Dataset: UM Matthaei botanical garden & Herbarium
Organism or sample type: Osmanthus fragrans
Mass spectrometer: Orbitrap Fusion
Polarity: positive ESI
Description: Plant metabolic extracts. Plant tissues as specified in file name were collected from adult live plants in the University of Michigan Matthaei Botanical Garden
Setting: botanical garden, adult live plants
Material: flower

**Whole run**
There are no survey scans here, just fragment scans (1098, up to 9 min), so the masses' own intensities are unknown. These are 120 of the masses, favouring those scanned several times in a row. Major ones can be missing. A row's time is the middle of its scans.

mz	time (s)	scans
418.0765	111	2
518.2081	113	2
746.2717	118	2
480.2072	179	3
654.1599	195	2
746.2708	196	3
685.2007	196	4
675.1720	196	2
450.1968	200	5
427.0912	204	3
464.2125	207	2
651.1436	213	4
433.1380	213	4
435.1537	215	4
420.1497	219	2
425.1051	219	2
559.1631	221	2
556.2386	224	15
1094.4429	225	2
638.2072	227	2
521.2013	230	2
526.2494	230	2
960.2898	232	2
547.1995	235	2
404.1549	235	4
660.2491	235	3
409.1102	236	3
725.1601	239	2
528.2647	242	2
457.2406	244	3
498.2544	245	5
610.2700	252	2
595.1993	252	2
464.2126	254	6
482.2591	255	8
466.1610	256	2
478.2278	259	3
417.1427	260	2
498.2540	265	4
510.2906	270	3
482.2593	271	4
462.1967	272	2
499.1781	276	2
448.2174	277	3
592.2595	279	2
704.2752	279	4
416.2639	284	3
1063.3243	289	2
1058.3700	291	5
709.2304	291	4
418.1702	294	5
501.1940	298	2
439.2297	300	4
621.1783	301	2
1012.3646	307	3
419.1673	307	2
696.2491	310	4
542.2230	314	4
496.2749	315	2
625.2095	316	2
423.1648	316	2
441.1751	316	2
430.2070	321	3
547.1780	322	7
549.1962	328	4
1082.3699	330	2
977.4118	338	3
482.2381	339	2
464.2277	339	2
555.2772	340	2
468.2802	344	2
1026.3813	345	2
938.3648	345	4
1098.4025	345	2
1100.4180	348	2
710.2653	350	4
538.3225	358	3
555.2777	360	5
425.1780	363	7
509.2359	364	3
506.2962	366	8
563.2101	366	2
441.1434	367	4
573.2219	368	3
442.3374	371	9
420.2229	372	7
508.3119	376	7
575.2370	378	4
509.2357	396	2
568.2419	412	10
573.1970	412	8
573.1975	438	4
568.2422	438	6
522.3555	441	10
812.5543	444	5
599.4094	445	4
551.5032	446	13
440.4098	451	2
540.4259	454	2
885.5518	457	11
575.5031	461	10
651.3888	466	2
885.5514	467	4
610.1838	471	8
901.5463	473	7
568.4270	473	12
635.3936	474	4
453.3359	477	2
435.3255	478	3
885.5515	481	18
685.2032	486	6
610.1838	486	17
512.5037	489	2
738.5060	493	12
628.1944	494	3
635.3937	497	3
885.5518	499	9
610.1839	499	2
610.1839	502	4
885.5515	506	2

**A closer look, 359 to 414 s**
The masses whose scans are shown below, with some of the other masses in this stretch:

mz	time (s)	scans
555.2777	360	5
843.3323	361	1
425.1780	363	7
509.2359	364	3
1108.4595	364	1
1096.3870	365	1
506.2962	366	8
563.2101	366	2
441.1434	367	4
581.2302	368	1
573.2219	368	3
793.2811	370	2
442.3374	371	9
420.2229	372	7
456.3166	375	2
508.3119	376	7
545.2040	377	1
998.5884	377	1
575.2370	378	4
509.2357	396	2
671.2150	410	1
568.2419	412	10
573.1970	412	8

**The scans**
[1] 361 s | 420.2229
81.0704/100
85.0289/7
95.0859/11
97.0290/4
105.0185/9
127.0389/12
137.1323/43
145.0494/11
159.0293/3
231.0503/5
Ion C19H34NO9+, likely [M+NH4]+ of C19H30O9; structure open.
Chance of each structure for C19H30O9 [M+NH4]+:
C=CC(C)(CCC=C(C)C)OC1OC(COC(=O)CC(=O)O)C(O)C(O)C1O 44%
CC(C)=CCCC(C)=CCOC1OC(COC(=O)CC(=O)O)C(O)C(O)C1O 33%
something else 23%
Annotated peaks:
81.0704 C6H9+
85.0289 C4H5O2+
95.0859 C7H11+
97.0290 C5H5O2+
105.0185 C3H5O4+
127.0389 C6H7O3+
137.1323 C10H17+
145.0494 C6H9O4+
231.0503 C9H11O7+

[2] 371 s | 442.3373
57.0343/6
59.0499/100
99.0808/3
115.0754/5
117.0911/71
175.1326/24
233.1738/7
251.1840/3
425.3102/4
[M+NH4]+ of C21H44O8, probably PPG (7), CC(O)COC(C)COC(C)COC(C)COC(C)COC(C)COC(C)CO. Class: Organooxygen compounds.
Chance of each structure for C21H44O8 [M+NH4]+:
PPG (7), CC(O)COC(C)COC(C)COC(C)COC(C)COC(C)COC(C)CO 86%
CC(O)COCC(C)OCC(C)OCC(C)OCC(C)OCC(C)OCC(C)O 3%
something else 11%
Annotated peaks:
57.0343 C3H5O+
59.0499 C3H7O+
115.0754 C6H11O2+
117.0911 C6H13O2+
175.1326 C9H19O3+
233.1738 C12H25O4+
425.3102 C21H45O8+ loss of NH3

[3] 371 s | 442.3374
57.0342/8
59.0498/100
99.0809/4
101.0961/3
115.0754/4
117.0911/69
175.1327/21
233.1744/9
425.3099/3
[M+NH4]+ of C21H44O8, probably PPG (7), CC(O)COC(C)COC(C)COC(C)COC(C)COC(C)COC(C)CO.
Chance of each structure for C21H44O8 [M+NH4]+:
PPG (7), CC(O)COC(C)COC(C)COC(C)COC(C)COC(C)COC(C)CO 86%
CC(O)COCC(C)OCC(C)OCC(C)OCC(C)OCC(C)OCC(C)O 3%
something else 11%
Annotated peaks:
57.0342 C3H5O+
59.0498 C3H7O+
115.0754 C6H11O2+
117.0911 C6H13O2+
175.1327 C9H19O3+
233.1744 C12H25O4+

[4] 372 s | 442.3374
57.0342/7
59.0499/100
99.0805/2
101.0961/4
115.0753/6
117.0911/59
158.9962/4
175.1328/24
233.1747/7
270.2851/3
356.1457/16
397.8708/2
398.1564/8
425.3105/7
[M+NH4]+ of C21H44O8, probably PPG (7), CC(O)COC(C)COC(C)COC(C)COC(C)COC(C)COC(C)CO.
Chance of each structure for C21H44O8 [M+NH4]+:
PPG (7), CC(O)COC(C)COC(C)COC(C)COC(C)COC(C)COC(C)CO 85%
CC(O)COCC(C)OCC(C)OCC(C)OCC(C)OCC(C)OCC(C)O 3%
something else 12%
Annotated peaks:
57.0342 C3H5O+
59.0499 C3H7O+
101.0961 C6H13O+
115.0753 C6H11O2+
117.0911 C6H13O2+
175.1328 C9H19O3+
233.1747 C12H25O4+
425.3105 C21H45O8+ loss of NH3

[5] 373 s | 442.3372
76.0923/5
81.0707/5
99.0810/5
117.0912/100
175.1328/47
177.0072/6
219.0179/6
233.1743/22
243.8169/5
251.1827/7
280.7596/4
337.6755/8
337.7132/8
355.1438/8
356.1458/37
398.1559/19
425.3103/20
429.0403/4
Tentative composition C21H48NO8+. This ion alone may not settle the call.
Annotated peaks:
81.0707 C6H9+
99.0810 C6H11O+
117.0912 C6H13O2+
175.1328 C9H19O3+
233.1743 C12H25O4+
425.3103 C21H45O8+ loss of NH3

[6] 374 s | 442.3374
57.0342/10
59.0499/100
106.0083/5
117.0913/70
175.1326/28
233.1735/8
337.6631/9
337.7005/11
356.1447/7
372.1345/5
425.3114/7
[M+NH4]+ of C21H44O8, probably PPG (7), CC(O)COC(C)COC(C)COC(C)COC(C)COC(C)COC(C)CO. Class: Organooxygen compounds.
Chance of each structure for C21H44O8 [M+NH4]+:
PPG (7), CC(O)COC(C)COC(C)COC(C)COC(C)COC(C)COC(C)CO 85%
CC(O)COCC(C)OCC(C)OCC(C)OCC(C)OCC(C)OCC(C)O 3%
something else 12%
Annotated peaks:
57.0342 C3H5O+
59.0499 C3H7O+
117.0913 C6H13O2+
175.1326 C9H19O3+
425.3114 C21H45O8+ loss of NH3

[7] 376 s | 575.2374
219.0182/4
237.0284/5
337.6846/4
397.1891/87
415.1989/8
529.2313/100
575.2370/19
Mass differences fit CH2O2 to 529.2313. Formula candidates: C24H39N4O10S+, score 0.26.

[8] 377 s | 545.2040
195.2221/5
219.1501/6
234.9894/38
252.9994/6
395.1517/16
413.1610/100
Mass differences fit C5H8O4 to 413.1610. Formula candidates: C23H40NaO9P2+, score 0.13.

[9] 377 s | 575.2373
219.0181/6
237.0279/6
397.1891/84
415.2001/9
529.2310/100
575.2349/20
Mass differences fit CH2O2 to 529.2310. Formula candidates: C28H41NaO9P+, score 0.35; C23H45O12P2+, score 0.31.

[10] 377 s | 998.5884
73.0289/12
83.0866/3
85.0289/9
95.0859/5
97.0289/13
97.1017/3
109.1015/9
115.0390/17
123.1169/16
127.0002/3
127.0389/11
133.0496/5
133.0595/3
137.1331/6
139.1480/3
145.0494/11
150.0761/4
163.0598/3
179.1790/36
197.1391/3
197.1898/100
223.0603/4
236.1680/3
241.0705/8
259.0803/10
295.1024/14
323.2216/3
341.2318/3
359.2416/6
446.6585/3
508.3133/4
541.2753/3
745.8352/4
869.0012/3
Ion C48H88NO20+, likely [2M+NH4]+ of C24H42O10; structure open. This ion alone may not settle the call.
Annotated peaks:
73.0289 C3H5O2+
85.0289 C4H5O2+
95.0859 C7H11+
97.0289 C5H5O2+
109.1015 C8H13+
115.0390 C5H7O3+
123.1169 C9H15+
127.0389 C6H7O3+
133.0496 C5H9O4+
137.1331 C10H17+
145.0494 C6H9O4+
150.0761 C5H12NO4+
179.1790 C13H23+
197.1898 C13H25O+
223.0603 C11H11O5+
241.0705 C11H13O6+
259.0803 C11H15O7+
295.1024 C11H19O9+
359.2416 C19H35O6+

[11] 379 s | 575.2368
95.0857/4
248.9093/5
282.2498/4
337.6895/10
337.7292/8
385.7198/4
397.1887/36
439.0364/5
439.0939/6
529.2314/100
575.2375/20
Mass differences fit CH2O2 to 529.2314. Formula candidates: C32H35N2O8+, score 0.13.

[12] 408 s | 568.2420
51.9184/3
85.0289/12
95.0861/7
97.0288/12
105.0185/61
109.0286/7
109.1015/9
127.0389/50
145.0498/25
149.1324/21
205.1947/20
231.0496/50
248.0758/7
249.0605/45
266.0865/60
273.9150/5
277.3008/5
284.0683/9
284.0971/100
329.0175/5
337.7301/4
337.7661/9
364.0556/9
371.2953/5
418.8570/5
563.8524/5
Tentative composition C24H42NO12S+.
Annotated peaks:
85.0289 C4H5O2+
95.0861 C7H11+
97.0288 C5H5O2+
105.0185 C3H5O4+
109.0286 C6H5O2+
109.1015 C8H13+
127.0389 C6H7O3+
145.0498 C6H9O4+
149.1324 C11H17+
205.1947 C15H25+
231.0496 C9H11O7+
248.0758 C9H14NO7+
249.0605 C9H13O8+
266.0865 C9H16NO8+
284.0971 C9H18NO9+
329.0175 C9H13O11S+

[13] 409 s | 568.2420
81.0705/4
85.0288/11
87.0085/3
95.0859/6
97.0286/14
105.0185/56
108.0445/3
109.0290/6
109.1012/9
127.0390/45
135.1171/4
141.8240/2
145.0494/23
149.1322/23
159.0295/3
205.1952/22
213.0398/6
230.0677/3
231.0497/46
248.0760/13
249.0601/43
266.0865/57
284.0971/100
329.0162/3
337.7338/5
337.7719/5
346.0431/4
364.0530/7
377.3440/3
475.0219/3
Tentative composition C24H42NO12S+.
Annotated peaks:
85.0288 C4H5O2+
95.0859 C7H11+
97.0286 C5H5O2+
105.0185 C3H5O4+
109.0290 C6H5O2+
109.1012 C8H13+
127.0390 C6H7O3+
145.0494 C6H9O4+
149.1322 C11H17+
205.1952 C15H25+
213.0398 C9H9O6+
231.0497 C9H11O7+
248.0760 C9H14NO7+
249.0601 C9H13O8+
266.0865 C9H16NO8+
284.0971 C9H18NO9+

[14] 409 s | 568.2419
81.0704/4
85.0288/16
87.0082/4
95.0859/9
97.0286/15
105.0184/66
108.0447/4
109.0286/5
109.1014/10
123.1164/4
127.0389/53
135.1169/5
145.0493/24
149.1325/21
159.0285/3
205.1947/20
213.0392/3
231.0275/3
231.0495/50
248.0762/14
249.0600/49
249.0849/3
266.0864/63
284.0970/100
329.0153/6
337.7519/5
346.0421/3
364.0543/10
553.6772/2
Tentative composition C24H42NO12S+.
Annotated peaks:
81.0704 C6H9+
85.0288 C4H5O2+
87.0082 C3H3O3+
95.0859 C7H11+
97.0286 C5H5O2+
105.0184 C3H5O4+
109.0286 C6H5O2+
109.1014 C8H13+
123.1164 C9H15+
127.0389 C6H7O3+
135.1169 C10H15+
145.0493 C6H9O4+
149.1325 C11H17+
205.1947 C15H25+
231.0495 C9H11O7+
248.0762 C9H14NO7+
249.0600 C9H13O8+
266.0864 C9H16NO8+
284.0970 C9H18NO9+
364.0543 C9H18NO12S+

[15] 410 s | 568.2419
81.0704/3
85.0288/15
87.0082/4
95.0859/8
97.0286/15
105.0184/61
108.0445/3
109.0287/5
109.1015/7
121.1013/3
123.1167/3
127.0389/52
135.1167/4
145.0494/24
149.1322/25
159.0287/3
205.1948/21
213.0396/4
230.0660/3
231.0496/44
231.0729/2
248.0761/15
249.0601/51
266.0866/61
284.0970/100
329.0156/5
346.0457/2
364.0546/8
Tentative composition C24H42NO12S+.
Annotated peaks:
85.0288 C4H5O2+
95.0859 C7H11+
97.0286 C5H5O2+
105.0184 C3H5O4+
109.0287 C6H5O2+
109.1015 C8H13+
127.0389 C6H7O3+
135.1167 C10H15+
145.0494 C6H9O4+
149.1322 C11H17+
205.1948 C15H25+
231.0496 C9H11O7+
248.0761 C9H14NO7+
249.0601 C9H13O8+
266.0866 C9H16NO8+
284.0970 C9H18NO9+
364.0546 C9H18NO12S+

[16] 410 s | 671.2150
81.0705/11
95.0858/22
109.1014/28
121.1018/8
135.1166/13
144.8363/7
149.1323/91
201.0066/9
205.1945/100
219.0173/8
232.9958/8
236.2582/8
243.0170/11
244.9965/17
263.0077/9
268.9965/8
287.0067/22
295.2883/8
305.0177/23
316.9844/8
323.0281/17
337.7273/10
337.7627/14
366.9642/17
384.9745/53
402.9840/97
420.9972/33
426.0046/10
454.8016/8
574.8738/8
By mass alone: 149.1323 C11H17+, 135.1166 C10H15+, 109.1014 C8H13+, 95.0858 C7H11+.

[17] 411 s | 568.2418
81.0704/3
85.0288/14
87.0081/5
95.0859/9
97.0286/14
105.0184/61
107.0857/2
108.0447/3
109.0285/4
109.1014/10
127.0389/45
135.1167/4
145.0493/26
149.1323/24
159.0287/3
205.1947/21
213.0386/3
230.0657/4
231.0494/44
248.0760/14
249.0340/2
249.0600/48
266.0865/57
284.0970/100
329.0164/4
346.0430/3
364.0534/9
Tentative composition C24H42NO12S+.
Annotated peaks:
85.0288 C4H5O2+
87.0081 C3H3O3+
95.0859 C7H11+
97.0286 C5H5O2+
105.0184 C3H5O4+
109.1014 C8H13+
127.0389 C6H7O3+
135.1167 C10H15+
145.0493 C6H9O4+
149.1323 C11H17+
205.1947 C15H25+
231.0494 C9H11O7+
248.0760 C9H14NO7+
249.0600 C9H13O8+
266.0865 C9H16NO8+
284.0970 C9H18NO9+
329.0164 C9H13O11S+
364.0534 C9H18NO12S+

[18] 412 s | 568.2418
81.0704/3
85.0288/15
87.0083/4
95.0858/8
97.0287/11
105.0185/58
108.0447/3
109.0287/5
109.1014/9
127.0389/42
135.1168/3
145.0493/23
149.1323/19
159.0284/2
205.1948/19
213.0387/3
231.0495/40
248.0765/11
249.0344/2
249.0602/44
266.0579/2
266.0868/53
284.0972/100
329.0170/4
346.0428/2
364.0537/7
Tentative composition C24H42NO12S+.
Annotated peaks:
85.0288 C4H5O2+
95.0858 C7H11+
97.0287 C5H5O2+
105.0185 C3H5O4+
109.0287 C6H5O2+
109.1014 C8H13+
127.0389 C6H7O3+
145.0493 C6H9O4+
149.1323 C11H17+
205.1948 C15H25+
231.0495 C9H11O7+
248.0765 C9H14NO7+
249.0602 C9H13O8+
266.0868 C9H16NO8+
284.0972 C9H18NO9+
329.0170 C9H13O11S+
364.0537 C9H18NO12S+

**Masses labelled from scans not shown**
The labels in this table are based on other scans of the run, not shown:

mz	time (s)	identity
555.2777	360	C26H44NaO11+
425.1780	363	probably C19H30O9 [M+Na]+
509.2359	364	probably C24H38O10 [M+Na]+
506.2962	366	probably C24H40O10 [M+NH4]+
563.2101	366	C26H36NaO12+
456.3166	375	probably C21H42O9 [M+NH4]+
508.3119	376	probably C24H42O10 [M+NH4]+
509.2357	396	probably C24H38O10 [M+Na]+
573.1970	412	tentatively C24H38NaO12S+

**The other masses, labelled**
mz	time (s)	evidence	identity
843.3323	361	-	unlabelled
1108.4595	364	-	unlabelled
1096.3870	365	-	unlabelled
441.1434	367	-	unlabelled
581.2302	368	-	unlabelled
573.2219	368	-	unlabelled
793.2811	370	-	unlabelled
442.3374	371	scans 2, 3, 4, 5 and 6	likely PPG (7), C21H44O8 [M+NH4]+, usually a lab contaminant
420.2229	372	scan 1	probably C19H30O9 [M+NH4]+
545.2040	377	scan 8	unlabelled
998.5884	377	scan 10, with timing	probably [2M+NH4]+ of the molecule that gives 508.3119 (C24H42O10)
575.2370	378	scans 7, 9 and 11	unlabelled
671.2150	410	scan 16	unlabelled
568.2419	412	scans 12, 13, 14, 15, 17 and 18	tentatively C24H42NO12S+

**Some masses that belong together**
- At 376 s, 2 masses probably come from one molecule, C24H42O10: 508.3119 [M+NH4]+ and 998.5884 [2M+NH4]+.